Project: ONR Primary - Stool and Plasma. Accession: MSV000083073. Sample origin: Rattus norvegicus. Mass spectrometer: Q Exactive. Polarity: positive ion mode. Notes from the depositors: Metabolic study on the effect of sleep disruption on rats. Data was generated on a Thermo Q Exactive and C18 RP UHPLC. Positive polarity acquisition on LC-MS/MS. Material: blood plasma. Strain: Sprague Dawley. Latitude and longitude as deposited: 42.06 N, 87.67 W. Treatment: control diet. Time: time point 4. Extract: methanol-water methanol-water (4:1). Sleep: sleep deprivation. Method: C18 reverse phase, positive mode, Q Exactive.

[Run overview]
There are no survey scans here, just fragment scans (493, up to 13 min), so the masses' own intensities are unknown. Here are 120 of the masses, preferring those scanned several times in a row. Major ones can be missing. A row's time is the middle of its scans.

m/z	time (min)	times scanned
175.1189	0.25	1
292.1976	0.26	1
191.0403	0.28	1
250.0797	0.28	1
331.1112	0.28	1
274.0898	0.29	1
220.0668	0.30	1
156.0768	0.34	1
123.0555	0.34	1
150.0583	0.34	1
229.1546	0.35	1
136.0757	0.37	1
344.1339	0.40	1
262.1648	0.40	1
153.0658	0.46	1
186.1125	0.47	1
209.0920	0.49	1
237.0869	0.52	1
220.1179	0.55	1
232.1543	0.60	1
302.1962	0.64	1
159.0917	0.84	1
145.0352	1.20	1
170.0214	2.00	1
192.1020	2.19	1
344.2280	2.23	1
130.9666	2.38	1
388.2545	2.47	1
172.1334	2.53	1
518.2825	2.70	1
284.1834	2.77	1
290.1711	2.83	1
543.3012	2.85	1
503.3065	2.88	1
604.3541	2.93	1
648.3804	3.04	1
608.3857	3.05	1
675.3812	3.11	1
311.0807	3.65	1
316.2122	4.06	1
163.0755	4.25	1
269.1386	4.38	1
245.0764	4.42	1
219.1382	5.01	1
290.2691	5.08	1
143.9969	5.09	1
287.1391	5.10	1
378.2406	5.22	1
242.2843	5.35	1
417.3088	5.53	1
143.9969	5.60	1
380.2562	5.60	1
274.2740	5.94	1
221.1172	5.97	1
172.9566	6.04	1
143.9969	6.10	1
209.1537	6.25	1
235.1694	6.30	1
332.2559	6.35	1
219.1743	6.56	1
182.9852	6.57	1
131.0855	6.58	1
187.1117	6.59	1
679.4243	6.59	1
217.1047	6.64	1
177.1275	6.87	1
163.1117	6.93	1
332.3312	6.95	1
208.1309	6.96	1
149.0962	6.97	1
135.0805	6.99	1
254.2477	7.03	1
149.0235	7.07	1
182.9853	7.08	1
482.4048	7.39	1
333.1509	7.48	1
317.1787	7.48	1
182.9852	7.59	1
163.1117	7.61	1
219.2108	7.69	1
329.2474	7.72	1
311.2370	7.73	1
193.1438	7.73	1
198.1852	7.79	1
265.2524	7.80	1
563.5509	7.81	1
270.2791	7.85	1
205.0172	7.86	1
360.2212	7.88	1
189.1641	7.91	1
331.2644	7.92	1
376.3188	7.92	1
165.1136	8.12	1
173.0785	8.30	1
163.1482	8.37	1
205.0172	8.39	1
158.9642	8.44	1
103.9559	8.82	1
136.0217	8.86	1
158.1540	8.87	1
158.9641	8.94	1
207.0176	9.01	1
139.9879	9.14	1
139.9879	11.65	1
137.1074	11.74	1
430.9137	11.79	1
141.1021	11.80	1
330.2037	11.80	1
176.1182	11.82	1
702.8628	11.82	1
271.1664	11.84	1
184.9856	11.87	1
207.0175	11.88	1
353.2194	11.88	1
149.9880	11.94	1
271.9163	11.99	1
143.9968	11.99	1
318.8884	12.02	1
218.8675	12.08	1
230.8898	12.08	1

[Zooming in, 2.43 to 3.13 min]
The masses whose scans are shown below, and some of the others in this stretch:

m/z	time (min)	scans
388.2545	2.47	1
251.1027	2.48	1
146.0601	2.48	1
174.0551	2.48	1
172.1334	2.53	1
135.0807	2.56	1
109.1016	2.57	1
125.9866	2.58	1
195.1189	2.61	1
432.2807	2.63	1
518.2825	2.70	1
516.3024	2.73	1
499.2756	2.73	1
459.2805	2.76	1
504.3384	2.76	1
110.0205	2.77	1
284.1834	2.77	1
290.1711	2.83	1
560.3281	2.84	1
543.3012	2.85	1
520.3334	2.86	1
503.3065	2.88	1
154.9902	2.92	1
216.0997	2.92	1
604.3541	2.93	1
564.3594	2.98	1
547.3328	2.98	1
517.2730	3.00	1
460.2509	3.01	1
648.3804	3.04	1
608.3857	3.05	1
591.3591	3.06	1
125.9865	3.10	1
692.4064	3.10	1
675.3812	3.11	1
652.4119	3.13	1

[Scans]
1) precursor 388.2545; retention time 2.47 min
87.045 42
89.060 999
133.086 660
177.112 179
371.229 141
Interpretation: Likely Octaethylene glycol, OCCOCCOCCOCCOCCOCCOCCOCCO (C16H34O9, [M+NH4]+). Estimated probability 0.90. Likely class: Organooxygen compounds.
Structure candidates for C16H34O9 [M+NH4]+, most likely first:
  Octaethylene glycol, OCCOCCOCCOCCOCCOCCOCCOCCO 0.90
  something else 0.10
Assigned peaks:
  87.045 C4H7O2+
  89.060 C4H9O2+ from *CCOCCO
  133.086 C6H13O3+ from *CCOCCOCCO
  177.112 C8H17O4+ from *CCOCCOCCOCCO
  371.229 C16H35O9+ (loss of NH3)

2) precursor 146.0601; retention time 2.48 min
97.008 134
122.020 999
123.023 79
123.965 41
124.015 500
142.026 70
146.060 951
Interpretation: Composition C9H8NO+; not identified further. Some main peaks are unassigned, so the spectrum may be mixed.

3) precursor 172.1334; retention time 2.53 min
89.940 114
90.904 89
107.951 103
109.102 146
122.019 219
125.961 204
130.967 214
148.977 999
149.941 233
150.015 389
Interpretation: Ion formula probably C9H18NO2+. Some main peaks are unassigned, so the spectrum may be mixed.

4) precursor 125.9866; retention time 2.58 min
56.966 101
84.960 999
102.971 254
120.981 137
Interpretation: Probably not a sample metabolite as such: calcium adduct ion, CaC3H4NO2+. Estimated probability 0.65.

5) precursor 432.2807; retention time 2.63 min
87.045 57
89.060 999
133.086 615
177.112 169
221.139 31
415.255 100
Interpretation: Likely Nonaethylene glycol, OCCOCCOCCOCCOCCOCCOCCOCCOCCO (C18H38O10, [M+NH4]+). Estimated probability 0.88. Likely class: Organooxygen compounds.
Structure candidates for C18H38O10 [M+NH4]+, most likely first:
  Nonaethylene glycol, OCCOCCOCCOCCOCCOCCOCCOCCOCCO 0.88
  something else 0.12
Assigned peaks:
  87.045 C4H7O2+
  89.060 C4H9O2+ from *CCOCCO
  133.086 C6H13O3+ from *CCOCCOCCO
  177.112 C8H17O4+ from *CCOCCOCCOCCO
  415.255 C18H39O10+ (loss of NH3)

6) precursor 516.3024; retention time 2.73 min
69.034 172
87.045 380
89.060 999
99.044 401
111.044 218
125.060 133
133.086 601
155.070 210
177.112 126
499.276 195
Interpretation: Ion formula probably C22H46NO12+. Estimated probability 0.69.
Structure candidates for C22H42O12 [M+NH4]+, most likely first:
  OCCOCCOCCOCCOC1COC2C(OCCOCCOCCOCCO)COC12 0.28
  O=C(CCCCC(=O)OCCOCCOCCOCCO)OCCOCCOCCOCCO 0.06
  OCCOCCOCCOCCOCCOC1COC2C(OCCOCCOCCO)COC12 (in silico) 0.03
  something else 0.63
Assigned peaks:
  69.034 C4H5O+
  87.045 C4H7O2+
  89.060 C4H9O2+
  99.044 C5H7O2+
  111.044 C6H7O2+
  125.060 C7H9O2+
  133.086 C6H13O3+
  155.070 C8H11O3+
  177.112 C8H17O4+
  499.276 C22H43O12+ (loss of NH3)

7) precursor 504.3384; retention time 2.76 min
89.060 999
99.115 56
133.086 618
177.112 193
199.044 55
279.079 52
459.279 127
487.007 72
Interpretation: [M+NH4]+ of C22H46O11; best candidate, uncertain: CCOCCOCCOCCOCCOCCOCCOCCOCCOCCOCCO. Estimated probability 0.63. Likely class: Organooxygen compounds.
Structure candidates for C22H46O11 [M+NH4]+, most likely first:
  CCOCCOCCOCCOCCOCCOCCOCCOCCOCCOCCO 0.63
  OCCOCCOCCOCCOCCCCOCCOCCOCCOCCOCCO 0.03
  something else 0.34
Assigned peaks:
  89.060 C4H9O2+
  133.086 C6H13O3+
  177.112 C8H17O4+

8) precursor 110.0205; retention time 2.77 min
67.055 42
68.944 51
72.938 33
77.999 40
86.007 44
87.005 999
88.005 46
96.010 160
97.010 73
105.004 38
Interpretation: Likely inorganic or metal-containing ion. This scan alone may not settle the call. Estimated probability 0.89.

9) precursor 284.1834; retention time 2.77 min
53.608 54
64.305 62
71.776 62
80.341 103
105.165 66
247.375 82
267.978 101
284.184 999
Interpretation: Composition C13H27NNaO4+; not identified further. This ion alone may not settle the call.

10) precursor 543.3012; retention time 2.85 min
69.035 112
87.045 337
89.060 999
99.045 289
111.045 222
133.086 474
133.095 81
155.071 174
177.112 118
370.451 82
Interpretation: Likely formula C24H46O13 ([M+H]+, ion C24H47O13+). Estimated probability 0.89.
Structure candidates for C24H46O13 [M+H]+, most likely first:
  OCCOCCOCCOCCOCCOC1COC2C(OCCOCCOCCOCCO)COC12 (in silico) 0.09
  O=C(O)CCCCC(=O)OCCOCCOCCOCCOCCOCCOCCOCCOCCO 0.04
  something else 0.87
Assigned peaks:
  69.035 C4H5O+
  87.045 C4H7O2+
  89.060 C4H9O2+
  99.045 C5H7O2+
  111.045 C6H7O2+
  133.086 C6H13O3+
  155.071 C8H11O3+
  177.112 C8H17O4+

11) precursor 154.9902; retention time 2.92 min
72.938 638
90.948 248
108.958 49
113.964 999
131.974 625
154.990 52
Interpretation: Likely inorganic or metal-containing ion. Estimated probability 0.80.

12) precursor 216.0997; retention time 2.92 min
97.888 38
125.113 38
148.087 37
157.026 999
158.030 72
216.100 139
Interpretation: Likely formula C11H15NO2 ([M+Na]+, ion C11H15NNaO2+). Estimated probability 0.77.
Assigned peaks:
  157.026 C8H6NaO2+ (loss of C3H9N)
  216.100 C11H15NNaO2+ (precursor)

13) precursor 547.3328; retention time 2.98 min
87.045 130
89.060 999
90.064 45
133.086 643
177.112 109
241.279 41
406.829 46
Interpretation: Likely dodecaethylene glycol, OCCOCCOCCOCCOCCOCCOCCOCCOCCOCCOCCOCCO (C24H50O13, [M+H]+). Estimated probability 0.84. Likely class: Organooxygen compounds.
Structure candidates for C24H50O13 [M+H]+, most likely first:
  dodecaethylene glycol, OCCOCCOCCOCCOCCOCCOCCOCCOCCOCCOCCOCCO 0.84
  something else 0.16
Assigned peaks:
  87.045 C4H7O2+
  89.060 C4H9O2+ from *CCOCCO
  133.086 C6H13O3+ from *CCOCCOCCO
  177.112 C8H17O4+ from *CCOCCOCCOCCO

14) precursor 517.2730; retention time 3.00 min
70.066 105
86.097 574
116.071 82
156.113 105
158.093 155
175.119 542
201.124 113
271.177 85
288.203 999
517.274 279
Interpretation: Likely formula C20H36N8O8 ([M+H]+, ion C20H37N8O8+). Estimated probability 0.84. Likely class: Polypeptides.
Assigned peaks:
  70.066 C4H8N+
  86.097 C5H12N+
  116.071 C5H10NO2+
  156.113 C7H14N3O+
  158.093 C6H12N3O2+
  175.119 C6H15N4O2+
  201.124 C9H17N2O3+
  271.177 C12H23N4O3+
  288.203 C12H26N5O3+
  517.274 C20H37N8O8+ (precursor)

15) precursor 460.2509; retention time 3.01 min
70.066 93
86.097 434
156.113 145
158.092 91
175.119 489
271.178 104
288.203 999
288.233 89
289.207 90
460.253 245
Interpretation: Likely formula C18H33N7O7 ([M+H]+, ion C18H34N7O7+). Estimated probability 0.74. Likely class: Polypeptides.
Assigned peaks:
  70.066 C4H8N+
  86.097 C5H12N+
  156.113 C7H14N3O+
  158.092 C6H12N3O2+
  175.119 C6H15N4O2+
  271.178 C12H23N4O3+ (loss of C6H11N3O4)
  288.203 C12H26N5O3+ (loss of C6H8N2O4)
  460.253 C18H34N7O7+ (precursor)

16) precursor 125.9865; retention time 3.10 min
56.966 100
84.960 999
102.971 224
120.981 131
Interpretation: Probably not a sample metabolite as such: calcium adduct ion, CaC3H4NO2+. Estimated probability 0.65.

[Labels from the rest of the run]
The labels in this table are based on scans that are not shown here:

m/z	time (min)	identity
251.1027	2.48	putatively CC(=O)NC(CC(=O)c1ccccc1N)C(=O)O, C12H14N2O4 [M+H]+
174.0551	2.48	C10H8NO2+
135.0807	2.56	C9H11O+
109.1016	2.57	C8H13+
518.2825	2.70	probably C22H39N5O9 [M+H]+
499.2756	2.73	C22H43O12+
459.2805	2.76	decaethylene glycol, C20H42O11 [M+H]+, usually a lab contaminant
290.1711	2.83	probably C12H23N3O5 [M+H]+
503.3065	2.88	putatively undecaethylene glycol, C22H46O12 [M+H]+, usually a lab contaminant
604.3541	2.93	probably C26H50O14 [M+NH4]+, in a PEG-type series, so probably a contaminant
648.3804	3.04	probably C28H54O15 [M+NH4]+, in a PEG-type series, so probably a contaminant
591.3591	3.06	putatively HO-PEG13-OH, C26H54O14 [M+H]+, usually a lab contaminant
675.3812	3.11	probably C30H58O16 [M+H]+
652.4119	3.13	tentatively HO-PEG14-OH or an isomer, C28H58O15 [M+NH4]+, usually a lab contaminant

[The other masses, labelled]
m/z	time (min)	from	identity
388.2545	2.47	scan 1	likely Octaethylene glycol, C16H34O9 [M+NH4]+, usually a lab contaminant
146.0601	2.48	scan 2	probably C9H8NO+ (the spectrum may be mixed)
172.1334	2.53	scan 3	tentatively C9H18NO2+ (the spectrum may be mixed)
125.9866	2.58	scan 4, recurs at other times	probably a calcium adduct ion (perhaps background, or a peak's tail)
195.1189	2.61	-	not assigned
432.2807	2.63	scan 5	likely Nonaethylene glycol, C18H38O10 [M+NH4]+, usually a lab contaminant
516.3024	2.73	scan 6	tentatively C22H46NO12+, in a PEG-type series, so probably a contaminant
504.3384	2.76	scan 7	tentatively CCOCCOCCOCCOCCOCCOCCOCCOCCOCCOCCO, C22H46O11 [M+NH4]+, usually a lab contaminant
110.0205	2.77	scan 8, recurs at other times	probably an inorganic or metal-containing ion (perhaps background, or a peak's tail)
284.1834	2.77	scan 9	probably C13H27NNaO4+
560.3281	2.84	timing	probably [M+NH4]+ of the molecule that gives 543.3012 (C24H46O13)
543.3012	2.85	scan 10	probably C24H46O13 [M+H]+
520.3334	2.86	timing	probably [M+NH4]+ of the molecule that gives 503.3065 (putatively undecaethylene glycol), usually a lab contaminant
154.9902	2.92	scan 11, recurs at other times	probably an inorganic or metal-containing ion (perhaps background, or a peak's tail)
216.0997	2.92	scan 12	probably C11H15NO2 [M+Na]+
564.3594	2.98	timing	probably [M+NH4]+ of the molecule that gives 547.3328 (likely dodecaethylene glycol), usually a lab contaminant
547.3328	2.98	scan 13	likely dodecaethylene glycol, C24H50O13 [M+H]+, usually a lab contaminant
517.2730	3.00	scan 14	probably C20H36N8O8 [M+H]+
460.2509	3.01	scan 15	probably C18H33N7O7 [M+H]+
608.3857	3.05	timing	probably [M+NH4]+ of the molecule that gives 591.3591 (putatively HO-PEG13-OH), usually a lab contaminant
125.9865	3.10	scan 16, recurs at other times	probably a calcium adduct ion (perhaps background, or a peak's tail)
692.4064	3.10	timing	probably [M+NH4]+ of the molecule that gives 675.3812 (C30H58O16)

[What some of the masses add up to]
- At 2.85 min, 2 masses probably come from one molecule, C24H46O13: 543.3012 [M+H]+ and 560.3281 [M+NH4]+.
- At 2.88 min, 2 masses probably come from one molecule, putatively undecaethylene glycol (C22H46O12), usually a lab contaminant: 503.3065 [M+H]+ and 520.3334 [M+NH4]+.
- At 2.98 min, 2 masses probably come from one molecule, likely dodecaethylene glycol (C24H50O13), usually a lab contaminant: 547.3328 [M+H]+ and 564.3594 [M+NH4]+.
- At 3.06 min, 2 masses probably come from one molecule, putatively HO-PEG13-OH (C26H54O14), usually a lab contaminant: 591.3591 [M+H]+ and 608.3857 [M+NH4]+.
- At 3.11 min, 2 masses probably come from one molecule, C30H58O16: 675.3812 [M+H]+ and 692.4064 [M+NH4]+.